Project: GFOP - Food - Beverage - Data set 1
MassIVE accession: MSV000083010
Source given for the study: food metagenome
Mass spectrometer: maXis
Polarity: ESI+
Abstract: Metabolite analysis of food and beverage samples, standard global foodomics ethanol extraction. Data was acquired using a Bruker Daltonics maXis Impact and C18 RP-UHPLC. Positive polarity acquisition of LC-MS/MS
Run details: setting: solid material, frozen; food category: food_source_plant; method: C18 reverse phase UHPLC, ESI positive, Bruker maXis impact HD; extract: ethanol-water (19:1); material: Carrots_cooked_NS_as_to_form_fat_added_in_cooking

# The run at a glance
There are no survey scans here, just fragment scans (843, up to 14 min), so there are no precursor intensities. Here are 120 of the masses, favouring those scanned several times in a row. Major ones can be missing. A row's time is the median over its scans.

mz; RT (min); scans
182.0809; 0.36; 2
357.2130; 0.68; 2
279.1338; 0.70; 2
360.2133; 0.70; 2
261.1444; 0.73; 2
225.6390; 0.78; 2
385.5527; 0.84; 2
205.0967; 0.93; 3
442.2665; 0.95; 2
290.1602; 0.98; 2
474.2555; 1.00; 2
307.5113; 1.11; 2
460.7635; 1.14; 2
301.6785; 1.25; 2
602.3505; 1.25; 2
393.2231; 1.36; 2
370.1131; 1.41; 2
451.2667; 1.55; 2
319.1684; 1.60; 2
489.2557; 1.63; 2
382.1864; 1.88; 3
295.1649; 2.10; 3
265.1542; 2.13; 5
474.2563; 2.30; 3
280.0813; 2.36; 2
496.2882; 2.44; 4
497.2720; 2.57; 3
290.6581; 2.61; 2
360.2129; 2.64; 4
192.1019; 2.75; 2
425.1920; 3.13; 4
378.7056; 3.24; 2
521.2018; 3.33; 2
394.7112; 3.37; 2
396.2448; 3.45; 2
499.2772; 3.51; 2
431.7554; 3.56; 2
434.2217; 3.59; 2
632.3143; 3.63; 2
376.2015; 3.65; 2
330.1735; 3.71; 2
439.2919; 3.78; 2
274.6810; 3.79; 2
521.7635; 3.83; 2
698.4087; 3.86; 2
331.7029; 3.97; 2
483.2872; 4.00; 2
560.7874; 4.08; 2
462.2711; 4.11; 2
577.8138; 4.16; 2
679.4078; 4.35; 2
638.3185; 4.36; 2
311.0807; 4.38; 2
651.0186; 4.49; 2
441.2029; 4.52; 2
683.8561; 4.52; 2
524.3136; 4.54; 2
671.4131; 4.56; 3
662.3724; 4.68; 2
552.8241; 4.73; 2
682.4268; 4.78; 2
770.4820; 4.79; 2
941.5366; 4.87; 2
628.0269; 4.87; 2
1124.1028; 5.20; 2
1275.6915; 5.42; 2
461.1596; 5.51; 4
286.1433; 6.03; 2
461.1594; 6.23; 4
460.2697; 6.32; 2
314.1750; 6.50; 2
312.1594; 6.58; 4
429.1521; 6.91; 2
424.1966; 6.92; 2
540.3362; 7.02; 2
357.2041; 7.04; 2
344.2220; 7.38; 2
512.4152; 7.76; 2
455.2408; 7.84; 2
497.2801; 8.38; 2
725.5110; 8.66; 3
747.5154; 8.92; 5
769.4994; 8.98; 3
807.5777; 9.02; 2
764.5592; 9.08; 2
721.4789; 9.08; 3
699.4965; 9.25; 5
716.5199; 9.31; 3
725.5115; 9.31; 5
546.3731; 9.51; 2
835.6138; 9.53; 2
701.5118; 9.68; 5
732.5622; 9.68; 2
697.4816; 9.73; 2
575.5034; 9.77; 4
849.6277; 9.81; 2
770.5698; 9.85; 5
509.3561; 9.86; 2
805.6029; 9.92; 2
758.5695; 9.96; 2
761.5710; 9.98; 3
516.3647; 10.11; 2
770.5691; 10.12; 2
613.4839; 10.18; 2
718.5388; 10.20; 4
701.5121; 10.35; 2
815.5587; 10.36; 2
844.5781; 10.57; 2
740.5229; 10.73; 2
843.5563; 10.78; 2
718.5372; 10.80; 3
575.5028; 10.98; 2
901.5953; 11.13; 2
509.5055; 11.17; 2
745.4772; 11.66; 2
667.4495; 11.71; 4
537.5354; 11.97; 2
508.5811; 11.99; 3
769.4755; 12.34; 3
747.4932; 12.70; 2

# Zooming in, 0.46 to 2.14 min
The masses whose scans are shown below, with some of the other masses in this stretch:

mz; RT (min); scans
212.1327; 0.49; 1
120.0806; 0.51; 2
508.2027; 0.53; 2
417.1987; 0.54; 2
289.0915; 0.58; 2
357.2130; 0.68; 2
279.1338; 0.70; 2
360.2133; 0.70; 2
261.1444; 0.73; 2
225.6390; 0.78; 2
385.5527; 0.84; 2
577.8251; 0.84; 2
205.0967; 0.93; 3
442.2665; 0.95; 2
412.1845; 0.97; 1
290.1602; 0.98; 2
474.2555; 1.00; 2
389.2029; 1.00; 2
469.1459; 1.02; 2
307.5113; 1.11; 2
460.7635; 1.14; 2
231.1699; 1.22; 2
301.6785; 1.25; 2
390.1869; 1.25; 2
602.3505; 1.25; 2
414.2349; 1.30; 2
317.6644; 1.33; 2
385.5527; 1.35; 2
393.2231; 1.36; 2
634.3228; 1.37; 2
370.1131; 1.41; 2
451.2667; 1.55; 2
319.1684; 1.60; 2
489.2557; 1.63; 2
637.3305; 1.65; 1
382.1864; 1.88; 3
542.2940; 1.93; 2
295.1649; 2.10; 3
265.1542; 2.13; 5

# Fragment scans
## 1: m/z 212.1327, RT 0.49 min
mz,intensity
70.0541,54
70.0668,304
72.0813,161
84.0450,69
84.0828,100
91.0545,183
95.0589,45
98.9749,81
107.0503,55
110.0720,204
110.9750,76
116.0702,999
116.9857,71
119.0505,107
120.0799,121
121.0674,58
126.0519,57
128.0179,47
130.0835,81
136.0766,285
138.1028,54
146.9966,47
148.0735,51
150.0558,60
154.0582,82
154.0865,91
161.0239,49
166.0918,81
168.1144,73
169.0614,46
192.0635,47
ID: No annotation.

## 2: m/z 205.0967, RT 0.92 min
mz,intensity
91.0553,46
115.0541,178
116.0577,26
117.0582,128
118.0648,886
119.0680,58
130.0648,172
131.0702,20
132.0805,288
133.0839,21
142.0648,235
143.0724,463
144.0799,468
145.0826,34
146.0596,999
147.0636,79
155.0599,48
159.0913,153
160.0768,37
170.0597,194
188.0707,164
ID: Neutral formula C11H12N2O2 ([M+H]+); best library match Tryptophan, SMILES NC(Cc1c[nH]c2ccccc12)C(=O)O. Regioisomers cannot be ruled out by MS2. (Indoles and derivatives).
Peak formulas, by exact mass: 188.0707 C11H10NO2+ (NH3 lost) | 170.0597 C11H8NO+ (H2O + NH3 lost) | 159.0913 C10H11N2+ tryptophan immonium | 146.0596 C9H8NO+ (C2H5NO lost) | 144.0799 C10H10N+ (CH3NO2 lost) | 143.0724 C10H9N+• | 142.0648 C10H8N+ (CH5NO2 lost) | 132.0805 C9H10N+ (piece *Cc1c[nH]c2ccccc12) | 130.0648 C9H8N+ indolylmethyl (quinolinium) | 118.0648 C8H8N+ (piece *c1c[nH]c2ccccc12) | 115.0541 C9H7+ (C2H6N2O2 lost)

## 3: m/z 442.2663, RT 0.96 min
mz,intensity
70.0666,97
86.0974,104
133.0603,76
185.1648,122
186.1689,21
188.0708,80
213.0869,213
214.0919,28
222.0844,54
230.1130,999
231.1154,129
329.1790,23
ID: C20H36N5O6+; most likely C20H35N5O6 as [M+H]+. No structure assigned.
Ranked candidates for C20H35N5O6 [M+H]+: 10% CCC(C)C(N)C(=O)NC(C(=O)N1CCCC1C(=O)NC(CC(N)=O)C(=O)O)C(C)C (in silico) | 7% CC(C)CC(N)C(=O)NC(C(=O)N1CCCC1C(=O)NC(CC(N)=O)C(=O)O)C(C)C (in silico) | 83% none of these
Peak formulas, by exact mass: 230.1130 C9H16N3O4+ | 213.0869 C9H13N2O4+ | 188.0708 C11H10NO2+ | 185.1648 C10H21N2O+ | 133.0603 C4H9N2O3+

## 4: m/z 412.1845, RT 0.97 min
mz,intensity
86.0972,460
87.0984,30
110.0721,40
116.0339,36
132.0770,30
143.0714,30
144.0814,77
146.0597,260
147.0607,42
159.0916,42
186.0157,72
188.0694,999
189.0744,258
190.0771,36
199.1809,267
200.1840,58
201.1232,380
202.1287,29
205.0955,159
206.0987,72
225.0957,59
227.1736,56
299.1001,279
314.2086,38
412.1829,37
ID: Small ions: 144.0814 C10H10N+, 86.0972 C5H12N+. Possible markers: 86.0972 (leucine or isoleucine immonium).

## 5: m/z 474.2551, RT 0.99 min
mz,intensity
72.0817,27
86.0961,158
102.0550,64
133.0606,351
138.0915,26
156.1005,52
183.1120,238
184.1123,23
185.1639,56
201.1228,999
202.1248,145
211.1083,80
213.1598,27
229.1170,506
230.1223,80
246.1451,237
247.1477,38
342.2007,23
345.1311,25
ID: Composition C20H36N5O8+; not identified further.
Peak formulas, by exact mass: 246.1451 C10H20N3O4+ | 229.1170 C10H17N2O4+ | 211.1083 C10H15N2O3+ | 201.1228 C9H17N2O3+ | 185.1639 C10H21N2O+ | 183.1120 C9H15N2O2+ | 133.0606 C4H9N2O3+ | 102.0550 C4H8NO2+ | 86.0961 C5H12N+

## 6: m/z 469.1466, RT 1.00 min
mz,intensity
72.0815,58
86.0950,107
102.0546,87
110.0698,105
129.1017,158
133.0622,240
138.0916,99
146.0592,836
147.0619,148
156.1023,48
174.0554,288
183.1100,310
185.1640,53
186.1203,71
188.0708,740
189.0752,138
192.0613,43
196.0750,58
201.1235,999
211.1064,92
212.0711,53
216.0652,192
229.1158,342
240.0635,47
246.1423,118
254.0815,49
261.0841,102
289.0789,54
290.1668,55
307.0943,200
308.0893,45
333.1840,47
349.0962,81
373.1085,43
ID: Neutral losses: C6H10O5 to 307.0943. Small ions: 138.0916 C8H12NO+, 102.0546 C4H8NO2+, 72.0815 C4H10N+.

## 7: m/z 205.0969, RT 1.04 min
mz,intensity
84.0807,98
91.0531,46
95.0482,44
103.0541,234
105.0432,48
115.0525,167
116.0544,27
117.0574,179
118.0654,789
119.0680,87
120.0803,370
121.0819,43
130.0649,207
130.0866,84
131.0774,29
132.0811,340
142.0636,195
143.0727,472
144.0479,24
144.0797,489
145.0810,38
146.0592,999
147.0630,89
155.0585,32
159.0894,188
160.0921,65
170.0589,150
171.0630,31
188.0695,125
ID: Tentative: Tryptophan (C11H12N2O2, [M+H]+), NC(Cc1c[nH]c2ccccc12)C(=O)O, or a close isomer. Class: Organoheterocyclic compounds / Indoles and derivatives.
Peak formulas, by exact mass: 188.0695 C11H10NO2+ (NH3 lost) | 170.0589 C11H8NO+ (H2O + NH3 lost) | 146.0592 C9H8NO+ (C2H5NO lost) | 144.0797 C10H10N+ (CH3NO2 lost) | 143.0727 C10H9N+• | 132.0811 C9H10N+ (C2H3NO2 lost) | 130.0649 C9H8N+ (C2H5NO2 lost) | 118.0654 C8H8N+ (C3H5NO2 lost) | 117.0574 C8H7N+• | 91.0531 C7H7+ (C4H6N2O2 lost)

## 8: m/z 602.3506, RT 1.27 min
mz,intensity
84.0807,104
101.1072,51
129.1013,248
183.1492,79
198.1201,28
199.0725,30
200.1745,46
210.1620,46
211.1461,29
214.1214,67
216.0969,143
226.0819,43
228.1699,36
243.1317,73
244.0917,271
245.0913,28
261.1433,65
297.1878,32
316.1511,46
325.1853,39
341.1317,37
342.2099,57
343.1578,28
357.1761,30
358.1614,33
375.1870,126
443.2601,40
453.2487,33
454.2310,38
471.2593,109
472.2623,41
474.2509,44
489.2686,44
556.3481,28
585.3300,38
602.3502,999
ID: C26H48N7O9+; most likely C26H47N7O9 as [M+H]+. No structure assigned. Likely class: Carboxylic acids and derivatives.
Ranked candidates for C26H47N7O9 [M+H]+: 9% CC(C)CC(NC(=O)C(CCC(=O)O)NC(=O)C(CC(N)=O)NC(=O)C(NC(=O)C(N)CCCCN)C(C)C)C(=O)O (in silico) | 4% CCC(C)C(NC(=O)C(CCC(=O)O)NC(=O)C(CC(N)=O)NC(=O)C(NC(=O)C(N)CCCCN)C(C)C)C(=O)O (in silico) | 87% none of these
Peak formulas, by exact mass: 602.3502 C26H48N7O9+ precursor | 443.2601 C19H35N6O6+ (C7H13NO3 lost) | 375.1870 C15H27N4O7+ | 357.1761 C15H25N4O6+ | 297.1878 C9H25N6O5+ | 261.1433 C11H21N2O5+ | 245.0913 C13H13N2O3+ | 244.0917 C9H14N3O5+ | 243.1317 C9H17N5O3+• | 228.1699 C11H22N3O2+ | 216.0969 C8H14N3O4+ | 214.1214 C14H16NO+ | 200.1745 C10H22N3O+ | 199.0725 C9H7N6+ | 183.1492 C10H19N2O+ | 129.1013 C6H13N2O+ | 101.1072 C5H13N2+ | 84.0807 C5H10N+

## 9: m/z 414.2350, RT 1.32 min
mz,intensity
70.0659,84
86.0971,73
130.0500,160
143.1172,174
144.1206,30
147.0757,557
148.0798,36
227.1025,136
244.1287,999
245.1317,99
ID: C18H32N5O6+; most likely C18H31N5O6 as [M+H]+. No structure assigned. Likely class: Polypeptides.
Ranked candidates for C18H31N5O6 [M+H]+: 6% CC(C)CC(NC(=O)CN)C(=O)N1CCCC1C(=O)NC(CCC(N)=O)C(=O)O (in silico) | 5% CCC(C)C(NC(=O)CN)C(=O)N1CCCC1C(=O)NC(CCC(N)=O)C(=O)O (in silico) | 89% none of these
Peak formulas, by exact mass: 244.1287 C10H18N3O4+ (C8H14N2O2 lost) | 227.1025 C10H15N2O4+ (C8H17N3O2 lost) | 147.0757 C5H11N2O3+ | 143.1172 C7H15N2O+ | 130.0500 C5H8NO3+ | 86.0971 C5H12N+ | 70.0659 C4H8N+

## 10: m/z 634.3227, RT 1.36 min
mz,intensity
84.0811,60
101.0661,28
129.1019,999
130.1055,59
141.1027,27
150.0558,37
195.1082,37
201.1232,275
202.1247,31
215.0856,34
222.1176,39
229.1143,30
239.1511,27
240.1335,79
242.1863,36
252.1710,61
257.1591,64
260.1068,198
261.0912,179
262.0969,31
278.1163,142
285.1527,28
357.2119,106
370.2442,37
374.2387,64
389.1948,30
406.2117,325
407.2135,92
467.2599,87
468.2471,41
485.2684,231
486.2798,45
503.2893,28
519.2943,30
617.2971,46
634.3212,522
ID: C26H48N7O9S+; most likely C26H47N7O9S as [M+H]+. No structure assigned. Likely class: Polypeptides.
Peak formulas, by exact mass: 634.3212 C26H48N7O9S+ precursor | 617.2971 C26H45N6O9S+ (NH3 lost) | 252.1710 C13H22N3O2+ | 240.1335 C11H18N3O3+ | 201.1232 C9H17N2O3+ | 129.1019 C6H13N2O+ | 84.0811 C5H10N+

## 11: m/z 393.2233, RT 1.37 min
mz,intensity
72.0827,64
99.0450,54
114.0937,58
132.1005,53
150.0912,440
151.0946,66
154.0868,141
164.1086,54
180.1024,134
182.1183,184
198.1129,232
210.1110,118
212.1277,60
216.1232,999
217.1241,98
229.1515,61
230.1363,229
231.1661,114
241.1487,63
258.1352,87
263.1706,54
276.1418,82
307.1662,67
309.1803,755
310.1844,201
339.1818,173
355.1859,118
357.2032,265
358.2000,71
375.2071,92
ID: C17H33N2O8+; most likely C17H32N2O8 as [M+H]+. No structure assigned. Likely class: Carboxylic acids and derivatives.
Peak formulas, by exact mass: 357.2032 C17H29N2O6+ (2 H2O lost) | 309.1803 C16H25N2O4+ | 307.1662 C16H23N2O4+ | 216.1232 C10H18NO4+ (C7H15NO4 lost) | 212.1277 C11H18NO3+ (C6H15NO5 lost) | 210.1110 C11H16NO3+ | 198.1129 C10H16NO3+ (C7H17NO5 lost) | 182.1183 C10H16NO2+ | 180.1024 C10H14NO2+ | 154.0868 C8H12NO2+ | 150.0912 C9H12NO+

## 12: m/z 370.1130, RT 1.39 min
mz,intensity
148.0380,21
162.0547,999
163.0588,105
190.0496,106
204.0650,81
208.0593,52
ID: C16H20NO9+; most likely C16H19NO9 as [M+H]+. No structure assigned.
Ranked candidates for C16H19NO9 [M+H]+: 15% 7-hydroxy-2-oxindole-3-acetic acid beta-glucoside, O=C(O)CC1C(=O)Nc2c(OC3OC(CO)C(O)C(O)C3O)cccc21 | 85% none of these
Peak formulas, by exact mass: 208.0593 C10H10NO4+ (C6H10O5 lost) | 204.0650 C11H10NO3+ (C5H10O6 lost) | 190.0496 C10H8NO3+ (C6H12O6 lost) | 162.0547 C9H8NO2+

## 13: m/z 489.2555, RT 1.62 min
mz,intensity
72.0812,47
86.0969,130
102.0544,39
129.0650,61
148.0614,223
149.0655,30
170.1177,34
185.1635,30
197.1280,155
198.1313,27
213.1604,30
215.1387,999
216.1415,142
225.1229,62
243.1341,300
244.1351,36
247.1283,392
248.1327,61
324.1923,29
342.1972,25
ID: Composition C21H37N4O9+; not identified further. Likely class: Polypeptides.
Peak formulas, by exact mass: 247.1283 C10H19N2O5+ | 243.1341 C11H19N2O4+ | 225.1229 C11H17N2O3+ | 215.1387 C10H19N2O3+ | 197.1280 C10H17N2O2+ | 129.0650 C5H9N2O2+ | 86.0969 C5H12N+ | 72.0812 C4H10N+

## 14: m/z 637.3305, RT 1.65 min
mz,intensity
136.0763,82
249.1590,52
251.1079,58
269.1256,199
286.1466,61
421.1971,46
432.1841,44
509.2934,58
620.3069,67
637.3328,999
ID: Small ions: 136.0763 C8H10NO+. Possible markers: 136.0763 (tyrosine immonium).

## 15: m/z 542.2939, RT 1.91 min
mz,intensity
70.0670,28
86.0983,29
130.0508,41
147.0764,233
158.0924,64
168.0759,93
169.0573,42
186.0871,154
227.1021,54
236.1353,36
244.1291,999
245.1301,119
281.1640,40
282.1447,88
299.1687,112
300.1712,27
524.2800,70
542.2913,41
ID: C23H40N7O8+; most likely C23H39N7O8 as [M+H]+. No structure assigned. Likely class: Polypeptides.
Ranked candidates for C23H39N7O8 [M+H]+: 10% CC(C)CC(NC(=O)CNC(=O)C(N)CCC(N)=O)C(=O)N1CCCC1C(=O)NC(CCC(N)=O)C(=O)O (in silico) | 3% CCC(C)C(NC(=O)CNC(=O)C(N)CCC(N)=O)C(=O)N1CCCC1C(=O)NC(CCC(N)=O)C(=O)O (in silico) | 87% none of these
Peak formulas, by exact mass: 542.2913 C23H40N7O8+ precursor | 524.2800 C23H38N7O7+ (H2O lost) | 299.1687 C12H27O8+ | 227.1021 C10H15N2O4+ | 186.0871 C7H12N3O3+ | 168.0759 C7H10N3O2+ | 158.0924 C6H12N3O2+ | 147.0764 C5H11N2O3+

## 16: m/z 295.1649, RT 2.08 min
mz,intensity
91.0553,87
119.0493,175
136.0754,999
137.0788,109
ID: Putatively H-Tyr-Leu-OH (C15H22N2O4, [M+H]+): CC(C)CC(NC(=O)C(N)Cc1ccc(O)cc1)C(=O)O The isomer H-Tyr-Ile-OH (CCC(C)C(NC(=O)C(N)Cc1ccc(O)cc1)C(=O)O) fits about as well. Class: Organic acids and derivatives > Carboxylic acids and derivatives.
Peak formulas, by exact mass: 136.0754 C8H10NO+ (C7H13NO3 lost) | 119.0493 C8H7O+ (C7H16N2O3 lost)

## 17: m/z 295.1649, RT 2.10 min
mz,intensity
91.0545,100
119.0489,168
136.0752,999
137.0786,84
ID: H-Tyr-Leu-OH, C15H22N2O4, [M+H]+, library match (level 2). SMILES CC(C)CC(NC(=O)C(N)Cc1ccc(O)cc1)C(=O)O Ambiguous: H-Tyr-Ile-OH (CCC(C)C(NC(=O)C(N)Cc1ccc(O)cc1)C(=O)O) fits too. Class: Organic acids and derivatives / Carboxylic acids and derivatives.
Peak formulas, by exact mass: 136.0752 C8H10NO+ (C7H13NO3 lost) | 119.0489 C8H7O+ (C7H16N2O3 lost) | 91.0545 C7H7+

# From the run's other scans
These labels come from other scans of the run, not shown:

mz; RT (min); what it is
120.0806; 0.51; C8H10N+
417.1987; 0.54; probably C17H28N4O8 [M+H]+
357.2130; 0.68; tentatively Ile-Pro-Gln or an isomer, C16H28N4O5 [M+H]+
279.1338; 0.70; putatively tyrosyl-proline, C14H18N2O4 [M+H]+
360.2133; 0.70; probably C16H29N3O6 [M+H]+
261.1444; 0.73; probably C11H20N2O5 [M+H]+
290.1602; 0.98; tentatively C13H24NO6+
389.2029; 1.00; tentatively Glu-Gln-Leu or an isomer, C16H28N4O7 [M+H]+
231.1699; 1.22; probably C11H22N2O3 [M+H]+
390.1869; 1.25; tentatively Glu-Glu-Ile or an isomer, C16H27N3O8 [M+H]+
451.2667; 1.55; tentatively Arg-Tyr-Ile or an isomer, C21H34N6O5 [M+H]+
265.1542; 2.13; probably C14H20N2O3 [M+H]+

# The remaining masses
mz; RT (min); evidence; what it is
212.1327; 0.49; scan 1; unknown
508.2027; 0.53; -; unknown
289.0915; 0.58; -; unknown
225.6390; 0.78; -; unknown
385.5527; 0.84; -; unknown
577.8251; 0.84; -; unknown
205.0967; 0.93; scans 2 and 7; putatively Tryptophan, C11H12N2O2 [M+H]+
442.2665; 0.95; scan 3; probably C20H35N5O6 [M+H]+
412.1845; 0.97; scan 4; unknown
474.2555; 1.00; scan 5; C20H36N5O8+
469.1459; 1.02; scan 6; unknown
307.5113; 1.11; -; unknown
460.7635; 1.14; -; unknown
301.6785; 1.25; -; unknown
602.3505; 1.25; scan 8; probably C26H47N7O9 [M+H]+
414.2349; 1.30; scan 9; probably C18H31N5O6 [M+H]+
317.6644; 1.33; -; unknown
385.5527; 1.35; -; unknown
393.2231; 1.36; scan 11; probably C17H32N2O8 [M+H]+
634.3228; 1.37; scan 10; probably C26H47N7O9S [M+H]+
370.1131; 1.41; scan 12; probably C16H19NO9 [M+H]+
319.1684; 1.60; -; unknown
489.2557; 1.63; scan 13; C21H37N4O9+
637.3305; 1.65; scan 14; unknown
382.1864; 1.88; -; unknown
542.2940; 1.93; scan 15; probably C23H39N7O8 [M+H]+
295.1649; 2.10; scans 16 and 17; putatively H-Tyr-Leu-OH or an isomer, C15H22N2O4 [M+H]+